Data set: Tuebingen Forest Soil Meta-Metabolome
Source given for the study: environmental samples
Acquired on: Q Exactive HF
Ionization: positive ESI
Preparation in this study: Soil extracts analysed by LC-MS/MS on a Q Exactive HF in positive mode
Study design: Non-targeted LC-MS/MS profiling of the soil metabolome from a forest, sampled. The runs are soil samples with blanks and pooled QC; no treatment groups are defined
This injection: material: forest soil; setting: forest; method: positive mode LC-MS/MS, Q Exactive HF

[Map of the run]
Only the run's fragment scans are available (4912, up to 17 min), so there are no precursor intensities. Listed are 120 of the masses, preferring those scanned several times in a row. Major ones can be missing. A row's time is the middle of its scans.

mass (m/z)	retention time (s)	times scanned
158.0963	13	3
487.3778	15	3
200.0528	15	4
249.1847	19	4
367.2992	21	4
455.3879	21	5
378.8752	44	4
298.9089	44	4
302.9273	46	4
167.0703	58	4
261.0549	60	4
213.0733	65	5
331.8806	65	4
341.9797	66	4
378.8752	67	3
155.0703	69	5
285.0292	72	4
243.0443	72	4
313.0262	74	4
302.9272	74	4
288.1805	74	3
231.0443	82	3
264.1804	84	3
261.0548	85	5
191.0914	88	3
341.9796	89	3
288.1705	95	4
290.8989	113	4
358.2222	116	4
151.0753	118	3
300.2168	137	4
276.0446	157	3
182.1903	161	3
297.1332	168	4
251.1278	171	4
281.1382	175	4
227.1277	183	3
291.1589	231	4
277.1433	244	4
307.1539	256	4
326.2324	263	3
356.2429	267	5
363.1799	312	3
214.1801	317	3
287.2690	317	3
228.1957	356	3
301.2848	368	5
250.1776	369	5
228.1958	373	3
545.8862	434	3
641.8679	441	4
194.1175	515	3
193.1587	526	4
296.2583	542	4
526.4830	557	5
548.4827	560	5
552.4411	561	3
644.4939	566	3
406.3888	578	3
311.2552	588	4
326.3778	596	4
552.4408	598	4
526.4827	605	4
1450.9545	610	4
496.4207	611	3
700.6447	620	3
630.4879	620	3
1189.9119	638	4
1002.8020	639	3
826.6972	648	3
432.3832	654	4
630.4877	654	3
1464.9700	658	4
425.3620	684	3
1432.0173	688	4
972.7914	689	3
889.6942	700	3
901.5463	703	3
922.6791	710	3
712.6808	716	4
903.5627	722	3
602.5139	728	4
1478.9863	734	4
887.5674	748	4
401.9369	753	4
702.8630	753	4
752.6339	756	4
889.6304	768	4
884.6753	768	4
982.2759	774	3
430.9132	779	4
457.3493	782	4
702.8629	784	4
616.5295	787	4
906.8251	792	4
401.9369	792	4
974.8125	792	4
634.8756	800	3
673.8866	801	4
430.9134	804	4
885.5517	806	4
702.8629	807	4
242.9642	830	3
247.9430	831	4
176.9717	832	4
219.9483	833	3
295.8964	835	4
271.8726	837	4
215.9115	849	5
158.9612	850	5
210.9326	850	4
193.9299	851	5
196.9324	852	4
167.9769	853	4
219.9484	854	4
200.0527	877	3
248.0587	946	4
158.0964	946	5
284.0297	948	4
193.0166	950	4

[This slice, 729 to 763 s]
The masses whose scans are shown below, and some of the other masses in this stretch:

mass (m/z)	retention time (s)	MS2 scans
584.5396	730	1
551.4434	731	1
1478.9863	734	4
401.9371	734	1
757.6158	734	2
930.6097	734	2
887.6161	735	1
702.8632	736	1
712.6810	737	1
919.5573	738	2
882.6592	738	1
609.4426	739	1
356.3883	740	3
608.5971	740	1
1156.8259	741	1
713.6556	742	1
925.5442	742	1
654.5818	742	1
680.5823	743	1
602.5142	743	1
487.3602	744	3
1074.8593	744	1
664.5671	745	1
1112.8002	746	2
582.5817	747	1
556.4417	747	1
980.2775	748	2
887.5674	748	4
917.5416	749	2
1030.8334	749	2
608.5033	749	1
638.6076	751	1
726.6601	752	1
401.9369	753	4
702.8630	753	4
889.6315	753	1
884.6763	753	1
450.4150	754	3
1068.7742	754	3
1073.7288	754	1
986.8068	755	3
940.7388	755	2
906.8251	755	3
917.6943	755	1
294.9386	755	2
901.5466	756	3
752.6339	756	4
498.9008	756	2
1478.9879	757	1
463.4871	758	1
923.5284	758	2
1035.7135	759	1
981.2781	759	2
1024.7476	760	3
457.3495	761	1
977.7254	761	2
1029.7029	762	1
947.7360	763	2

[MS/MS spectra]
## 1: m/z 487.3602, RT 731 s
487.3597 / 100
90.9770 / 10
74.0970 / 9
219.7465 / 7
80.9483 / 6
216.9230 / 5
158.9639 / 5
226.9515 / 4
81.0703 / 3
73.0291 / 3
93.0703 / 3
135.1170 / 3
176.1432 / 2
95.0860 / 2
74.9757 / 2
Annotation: The ion is C25H52NaO7+. This ion alone may not settle the call.

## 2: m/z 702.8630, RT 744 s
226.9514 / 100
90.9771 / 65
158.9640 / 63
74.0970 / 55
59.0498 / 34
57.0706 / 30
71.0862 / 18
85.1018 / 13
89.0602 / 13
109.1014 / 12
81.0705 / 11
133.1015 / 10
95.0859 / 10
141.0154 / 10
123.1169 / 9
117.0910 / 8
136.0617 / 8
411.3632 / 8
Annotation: Low-mass fragments fit 136.0617 C5H6N5+, 123.1169 C9H15+, 117.0910 C6H13O2+, 109.1014 C8H13+, 95.0859 C7H11+, 89.0602 C4H9O2+, 85.1018 C6H13+, 81.0705 C6H9+, 74.0970 C4H12N+.

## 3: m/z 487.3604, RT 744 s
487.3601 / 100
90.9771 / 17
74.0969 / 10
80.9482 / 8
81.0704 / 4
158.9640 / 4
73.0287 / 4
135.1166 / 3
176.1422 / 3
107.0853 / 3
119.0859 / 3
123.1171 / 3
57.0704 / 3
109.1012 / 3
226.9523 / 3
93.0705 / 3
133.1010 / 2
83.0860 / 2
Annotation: The ion is C25H52NaO7+. This ion alone may not settle the call.

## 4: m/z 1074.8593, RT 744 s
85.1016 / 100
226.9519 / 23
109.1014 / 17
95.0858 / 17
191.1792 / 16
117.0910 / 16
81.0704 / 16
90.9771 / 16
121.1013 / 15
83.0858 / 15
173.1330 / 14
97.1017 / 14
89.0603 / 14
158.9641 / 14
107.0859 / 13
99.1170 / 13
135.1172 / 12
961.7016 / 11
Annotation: Low-mass fragments fit 173.1330 C13H17+, 135.1172 C10H15+, 117.0910 C6H13O2+, 109.1014 C8H13+, 107.0859 C8H11+, 99.1170 C7H15+, 97.1017 C7H13+, 95.0858 C7H11+, 89.0603 C4H9O2+, 85.1016 C6H13+, 83.0858 C6H11+, 81.0704 C6H9+.

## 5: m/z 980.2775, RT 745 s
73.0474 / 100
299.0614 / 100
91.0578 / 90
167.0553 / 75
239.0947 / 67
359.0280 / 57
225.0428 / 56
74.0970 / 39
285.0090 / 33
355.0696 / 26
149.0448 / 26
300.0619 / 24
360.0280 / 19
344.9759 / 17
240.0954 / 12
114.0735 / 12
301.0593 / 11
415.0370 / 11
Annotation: Likely siloxane background ion. Confidence 0.95.

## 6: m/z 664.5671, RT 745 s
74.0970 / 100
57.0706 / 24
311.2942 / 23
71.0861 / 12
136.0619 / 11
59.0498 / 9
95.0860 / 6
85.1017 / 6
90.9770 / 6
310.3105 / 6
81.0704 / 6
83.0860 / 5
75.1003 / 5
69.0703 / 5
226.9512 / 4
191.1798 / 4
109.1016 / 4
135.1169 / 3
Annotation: Low-mass fragments fit 136.0619 C5H6N5+, 95.0860 C7H11+, 85.1017 C6H13+, 81.0704 C6H9+, 74.0970 C4H12N+, 71.0861 C5H11+. Candidate ion formulas, none certain: C44H74NO3+, score 0.44.

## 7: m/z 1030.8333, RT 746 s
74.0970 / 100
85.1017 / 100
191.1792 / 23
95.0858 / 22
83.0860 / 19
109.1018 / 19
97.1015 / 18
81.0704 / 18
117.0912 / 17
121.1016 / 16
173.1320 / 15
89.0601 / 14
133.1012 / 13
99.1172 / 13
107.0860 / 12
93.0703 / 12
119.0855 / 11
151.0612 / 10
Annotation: Low-mass fragments fit 119.0855 C9H11+, 117.0912 C6H13O2+, 109.1018 C8H13+, 107.0860 C8H11+, 99.1172 C7H15+, 97.1015 C7H13+, 95.0858 C7H11+, 93.0703 C7H9+, 89.0601 C4H9O2+, 85.1017 C6H13+, 83.0860 C6H11+, 81.0704 C6H9+, 74.0970 C4H12N+.

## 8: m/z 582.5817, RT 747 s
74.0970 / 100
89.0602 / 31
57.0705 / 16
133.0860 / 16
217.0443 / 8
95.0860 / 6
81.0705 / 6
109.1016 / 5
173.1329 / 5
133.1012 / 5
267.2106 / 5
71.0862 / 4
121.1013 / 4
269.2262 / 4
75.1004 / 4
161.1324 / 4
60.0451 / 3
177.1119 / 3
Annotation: Tentative composition C37H76NO3+. This spectrum alone may not be enough to confirm it. Confidence 0.63.
Annotated peaks: 57.0705 C4H9+; 71.0862 C5H11+; 81.0705 C6H9+; 95.0860 C7H11+; 109.1016 C8H13+; 173.1329 C13H17+

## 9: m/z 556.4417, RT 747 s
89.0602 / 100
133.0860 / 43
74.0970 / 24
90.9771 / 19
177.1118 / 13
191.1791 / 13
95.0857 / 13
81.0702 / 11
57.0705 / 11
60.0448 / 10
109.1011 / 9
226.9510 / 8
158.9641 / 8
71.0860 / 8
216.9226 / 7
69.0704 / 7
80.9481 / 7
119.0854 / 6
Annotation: Tentative composition C28H62NO9+. Confidence 0.85.
Annotated peaks: 57.0705 C4H9+; 69.0704 C5H9+; 71.0860 C5H11+; 81.0702 C6H9+; 89.0602 C4H9O2+; 95.0857 C7H11+; 109.1011 C8H13+; 119.0854 C9H11+; 177.1118 C8H17O4+; 191.1791 C14H23+

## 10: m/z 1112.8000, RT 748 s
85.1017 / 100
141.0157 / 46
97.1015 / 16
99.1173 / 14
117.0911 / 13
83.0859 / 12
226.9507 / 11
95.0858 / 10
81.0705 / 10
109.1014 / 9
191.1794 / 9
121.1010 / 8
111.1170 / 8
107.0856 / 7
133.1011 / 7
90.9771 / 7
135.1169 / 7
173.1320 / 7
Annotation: Low-mass fragments fit 135.1169 C10H15+, 117.0911 C6H13O2+, 111.1170 C8H15+, 109.1014 C8H13+, 107.0856 C8H11+, 99.1173 C7H15+, 97.1015 C7H13+, 95.0858 C7H11+, 85.1017 C6H13+, 83.0859 C6H11+, 81.0705 C6H9+.

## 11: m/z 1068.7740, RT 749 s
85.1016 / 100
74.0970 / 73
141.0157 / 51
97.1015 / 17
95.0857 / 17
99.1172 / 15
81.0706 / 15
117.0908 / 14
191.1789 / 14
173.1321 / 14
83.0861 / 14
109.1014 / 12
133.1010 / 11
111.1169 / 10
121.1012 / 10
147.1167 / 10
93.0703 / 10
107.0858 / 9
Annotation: Low-mass fragments fit 147.1167 C11H15+, 117.0908 C6H13O2+, 111.1169 C8H15+, 109.1014 C8H13+, 107.0858 C8H11+, 99.1172 C7H15+, 97.1015 C7H13+, 95.0857 C7H11+, 93.0703 C7H9+, 85.1016 C6H13+, 83.0861 C6H11+, 74.0970 C4H12N+.

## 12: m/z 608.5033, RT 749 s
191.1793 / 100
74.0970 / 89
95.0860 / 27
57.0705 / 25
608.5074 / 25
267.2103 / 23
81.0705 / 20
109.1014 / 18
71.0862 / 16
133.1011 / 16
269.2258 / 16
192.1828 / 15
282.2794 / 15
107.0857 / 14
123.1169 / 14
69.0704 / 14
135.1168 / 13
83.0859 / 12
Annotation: The ion is C40H66NO3+. Confidence 0.93.
Annotated peaks: 57.0705 C4H9+; 69.0704 C5H9+; 71.0862 C5H11+; 81.0705 C6H9+; 83.0859 C6H11+; 95.0860 C7H11+; 107.0857 C8H11+; 109.1014 C8H13+; 123.1169 C9H15+; 135.1168 C10H15+; 191.1793 C14H23+; 267.2103 C20H27+; 282.2794 C18H36NO+; 608.5074 precursor

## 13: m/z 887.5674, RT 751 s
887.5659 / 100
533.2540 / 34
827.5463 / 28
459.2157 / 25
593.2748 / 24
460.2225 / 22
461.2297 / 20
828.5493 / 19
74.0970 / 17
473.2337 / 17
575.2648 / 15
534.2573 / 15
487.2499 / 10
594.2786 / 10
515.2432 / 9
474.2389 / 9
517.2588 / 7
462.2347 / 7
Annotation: Tentative composition C55H75N4O6+. Confidence 0.69. Class: Tetrapyrroles and derivatives.
Annotated peaks: 74.0970 C4H12N+; 459.2157 C27H29N3O4+•; 474.2389 C28H32N3O4+; 515.2432 C32H35O6+; 517.2588 C32H37O6+; 533.2540 C30H35N3O6+•; 575.2648 C35H35N4O4+; 827.5463 C53H71N4O4+; 887.5659 precursor

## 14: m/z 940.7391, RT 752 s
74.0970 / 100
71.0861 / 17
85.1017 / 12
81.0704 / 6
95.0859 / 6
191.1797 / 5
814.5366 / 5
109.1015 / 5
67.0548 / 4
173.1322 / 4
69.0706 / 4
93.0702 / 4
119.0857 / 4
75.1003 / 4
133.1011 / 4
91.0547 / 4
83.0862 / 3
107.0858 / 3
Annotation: Low-mass fragments fit 95.0859 C7H11+, 85.1017 C6H13+, 81.0704 C6H9+, 74.0970 C4H12N+, 71.0861 C5H11+.

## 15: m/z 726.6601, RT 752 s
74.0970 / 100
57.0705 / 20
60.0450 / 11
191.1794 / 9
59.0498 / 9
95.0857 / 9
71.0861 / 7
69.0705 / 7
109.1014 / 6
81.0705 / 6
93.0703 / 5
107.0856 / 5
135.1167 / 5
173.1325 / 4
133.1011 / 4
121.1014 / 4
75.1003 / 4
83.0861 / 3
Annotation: Tentative composition C44H88NO6+. Confidence 0.81.
Annotated peaks: 57.0705 C4H9+; 59.0498 C3H7O+; 69.0705 C5H9+; 71.0861 C5H11+; 81.0705 C6H9+; 93.0703 C7H9+; 95.0857 C7H11+; 107.0856 C8H11+; 109.1014 C8H13+; 135.1167 C10H15+; 173.1325 C13H17+; 191.1794 C14H23+

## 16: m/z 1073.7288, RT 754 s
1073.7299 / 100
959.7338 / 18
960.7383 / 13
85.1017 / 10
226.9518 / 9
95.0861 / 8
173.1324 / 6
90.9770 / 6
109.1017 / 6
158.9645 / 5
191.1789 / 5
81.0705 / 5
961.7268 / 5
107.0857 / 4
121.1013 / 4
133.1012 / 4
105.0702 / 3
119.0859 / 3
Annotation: Low-mass fragments fit 173.1324 C13H17+, 119.0859 C9H11+, 109.1017 C8H13+, 107.0857 C8H11+, 105.0702 C8H9+, 95.0861 C7H11+, 85.1017 C6H13+.

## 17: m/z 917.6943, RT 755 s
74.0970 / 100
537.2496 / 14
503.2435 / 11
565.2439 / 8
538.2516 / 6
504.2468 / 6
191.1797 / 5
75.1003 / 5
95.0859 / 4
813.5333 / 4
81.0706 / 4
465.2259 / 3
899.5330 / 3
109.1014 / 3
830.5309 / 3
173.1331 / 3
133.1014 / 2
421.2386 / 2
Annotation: Tentatively the lipid PS 44:2 (C50H94NO10P, [M+NH4]+). Confidence 0.57.
Annotated peaks: 74.0970 C4H12N+; 95.0859 C7H11+; 191.1797 C14H23+

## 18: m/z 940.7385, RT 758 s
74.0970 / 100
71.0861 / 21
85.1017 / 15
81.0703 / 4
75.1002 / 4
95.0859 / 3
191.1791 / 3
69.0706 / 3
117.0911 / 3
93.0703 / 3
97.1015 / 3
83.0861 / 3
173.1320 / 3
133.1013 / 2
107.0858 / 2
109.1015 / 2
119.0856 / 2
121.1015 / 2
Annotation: Low-mass fragments fit 85.1017 C6H13+, 74.0970 C4H12N+, 71.0861 C5H11+.

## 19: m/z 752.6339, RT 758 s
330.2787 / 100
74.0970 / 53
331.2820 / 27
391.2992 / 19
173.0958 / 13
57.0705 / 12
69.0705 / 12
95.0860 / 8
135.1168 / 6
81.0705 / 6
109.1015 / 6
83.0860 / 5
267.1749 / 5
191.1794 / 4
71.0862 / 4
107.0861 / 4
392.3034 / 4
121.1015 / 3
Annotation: Low-mass fragments fit 135.1168 C10H15+, 109.1015 C8H13+, 95.0860 C7H11+, 74.0970 C4H12N+, 69.0705 C5H9+.

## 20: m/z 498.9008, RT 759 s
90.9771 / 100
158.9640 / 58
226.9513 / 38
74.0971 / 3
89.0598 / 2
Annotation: Likely salt cluster ion. Confidence 0.96.

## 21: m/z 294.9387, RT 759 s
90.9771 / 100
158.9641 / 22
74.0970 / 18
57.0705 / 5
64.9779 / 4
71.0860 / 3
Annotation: Likely salt cluster ion. Confidence 0.80.

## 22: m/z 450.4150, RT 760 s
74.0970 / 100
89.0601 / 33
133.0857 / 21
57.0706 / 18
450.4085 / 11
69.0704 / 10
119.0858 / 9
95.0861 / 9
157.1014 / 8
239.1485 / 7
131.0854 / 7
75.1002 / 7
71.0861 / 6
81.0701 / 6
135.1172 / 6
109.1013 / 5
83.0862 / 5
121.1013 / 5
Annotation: Tentative composition C25H56NO5+. Confidence 0.66.
Annotated peaks: 57.0706 C4H9+; 69.0704 C5H9+; 71.0861 C5H11+; 81.0701 C6H9+; 83.0862 C6H11+; 95.0861 C7H11+; 109.1013 C8H13+; 119.0858 C9H11+; 131.0854 C10H11+; 135.1172 C10H15+

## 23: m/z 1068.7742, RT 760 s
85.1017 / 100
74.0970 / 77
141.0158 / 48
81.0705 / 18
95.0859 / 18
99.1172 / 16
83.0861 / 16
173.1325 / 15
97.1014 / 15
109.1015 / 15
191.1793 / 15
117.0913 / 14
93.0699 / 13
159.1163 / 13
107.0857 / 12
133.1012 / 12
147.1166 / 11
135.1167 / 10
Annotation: Low-mass fragments fit 173.1325 C13H17+, 135.1167 C10H15+, 117.0913 C6H13O2+, 109.1015 C8H13+, 107.0857 C8H11+, 99.1172 C7H15+, 97.1014 C7H13+, 95.0859 C7H11+, 93.0699 C7H9+, 85.1017 C6H13+, 83.0861 C6H11+, 81.0705 C6H9+, 74.0970 C4H12N+.

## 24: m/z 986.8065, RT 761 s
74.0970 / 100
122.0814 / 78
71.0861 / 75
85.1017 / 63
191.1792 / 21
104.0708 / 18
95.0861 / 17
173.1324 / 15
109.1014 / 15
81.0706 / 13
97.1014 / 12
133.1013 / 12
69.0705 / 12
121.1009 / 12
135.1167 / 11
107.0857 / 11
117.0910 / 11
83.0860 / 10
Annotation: Low-mass fragments fit 173.1324 C13H17+, 135.1167 C10H15+, 122.0814 C4H12NO3+, 117.0910 C6H13O2+, 109.1014 C8H13+, 107.0857 C8H11+, 104.0708 C4H10NO2+, 97.1014 C7H13+, 95.0861 C7H11+, 85.1017 C6H13+, 83.0860 C6H11+, 74.0970 C4H12N+, 71.0861 C5H11+, 69.0705 C5H9+.

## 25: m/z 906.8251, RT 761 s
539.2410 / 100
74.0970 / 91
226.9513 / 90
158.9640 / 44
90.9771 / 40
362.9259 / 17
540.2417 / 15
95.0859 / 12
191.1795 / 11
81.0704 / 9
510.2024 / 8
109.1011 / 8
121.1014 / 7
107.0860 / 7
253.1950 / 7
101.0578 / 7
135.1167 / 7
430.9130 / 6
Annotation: Low-mass fragments fit 135.1167 C10H15+, 109.1011 C8H13+, 107.0860 C8H11+, 95.0859 C7H11+, 81.0704 C6H9+, 74.0970 C4H12N+.

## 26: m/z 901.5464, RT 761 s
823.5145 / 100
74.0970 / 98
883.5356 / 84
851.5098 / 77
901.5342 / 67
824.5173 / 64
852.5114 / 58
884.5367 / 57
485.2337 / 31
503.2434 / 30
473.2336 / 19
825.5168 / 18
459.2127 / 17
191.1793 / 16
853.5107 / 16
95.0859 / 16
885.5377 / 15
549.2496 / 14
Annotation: Low-mass fragments fit 95.0859 C7H11+, 74.0970 C4H12N+.

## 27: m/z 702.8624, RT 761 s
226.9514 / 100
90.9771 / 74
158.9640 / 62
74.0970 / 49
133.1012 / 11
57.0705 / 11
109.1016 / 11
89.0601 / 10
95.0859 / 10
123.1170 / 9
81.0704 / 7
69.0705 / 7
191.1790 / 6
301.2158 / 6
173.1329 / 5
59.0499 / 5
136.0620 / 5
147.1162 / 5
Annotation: Low-mass fragments fit 173.1329 C13H17+, 136.0620 C5H6N5+, 123.1170 C9H15+, 109.1016 C8H13+, 95.0859 C7H11+, 89.0601 C4H9O2+, 81.0704 C6H9+, 74.0970 C4H12N+, 69.0705 C5H9+.

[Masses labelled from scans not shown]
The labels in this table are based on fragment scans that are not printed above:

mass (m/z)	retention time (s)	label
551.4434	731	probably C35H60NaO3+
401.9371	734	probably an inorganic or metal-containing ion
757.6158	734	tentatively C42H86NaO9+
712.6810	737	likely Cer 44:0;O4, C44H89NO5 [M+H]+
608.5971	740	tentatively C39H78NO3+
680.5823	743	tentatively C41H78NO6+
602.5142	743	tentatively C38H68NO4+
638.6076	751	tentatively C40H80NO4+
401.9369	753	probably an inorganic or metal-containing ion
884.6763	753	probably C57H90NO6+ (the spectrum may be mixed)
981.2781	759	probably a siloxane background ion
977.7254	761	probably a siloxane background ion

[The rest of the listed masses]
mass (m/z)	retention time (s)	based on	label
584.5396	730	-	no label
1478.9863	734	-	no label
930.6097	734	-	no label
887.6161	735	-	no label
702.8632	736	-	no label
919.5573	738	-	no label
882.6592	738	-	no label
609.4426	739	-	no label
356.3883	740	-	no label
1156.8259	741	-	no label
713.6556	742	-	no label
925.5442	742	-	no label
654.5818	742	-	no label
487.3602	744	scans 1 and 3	probably C25H52NaO7+
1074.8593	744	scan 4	no label
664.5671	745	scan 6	no label
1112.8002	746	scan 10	no label
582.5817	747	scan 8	tentatively C37H76NO3+
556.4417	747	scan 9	tentatively C28H62NO9+
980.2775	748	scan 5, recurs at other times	probably a siloxane background ion (perhaps background, or a peak's tail)
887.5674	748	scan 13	tentatively C55H75N4O6+
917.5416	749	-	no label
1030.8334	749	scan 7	no label
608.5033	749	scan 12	C40H66NO3+
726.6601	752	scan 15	tentatively C44H88NO6+
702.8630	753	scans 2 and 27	no label
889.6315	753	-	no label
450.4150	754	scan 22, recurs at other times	tentatively C25H56NO5+ (perhaps background, or a peak's tail)
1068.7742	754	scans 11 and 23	no label
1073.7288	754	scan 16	no label
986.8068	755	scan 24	no label
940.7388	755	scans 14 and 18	no label
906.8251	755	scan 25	no label
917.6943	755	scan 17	tentatively PS 44:2, C50H94NO10P [M+NH4]+
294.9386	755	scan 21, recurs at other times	probably a salt cluster ion (perhaps background, or a peak's tail)
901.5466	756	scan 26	no label
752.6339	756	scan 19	no label
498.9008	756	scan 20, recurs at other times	probably a salt cluster ion (perhaps background, or a peak's tail)
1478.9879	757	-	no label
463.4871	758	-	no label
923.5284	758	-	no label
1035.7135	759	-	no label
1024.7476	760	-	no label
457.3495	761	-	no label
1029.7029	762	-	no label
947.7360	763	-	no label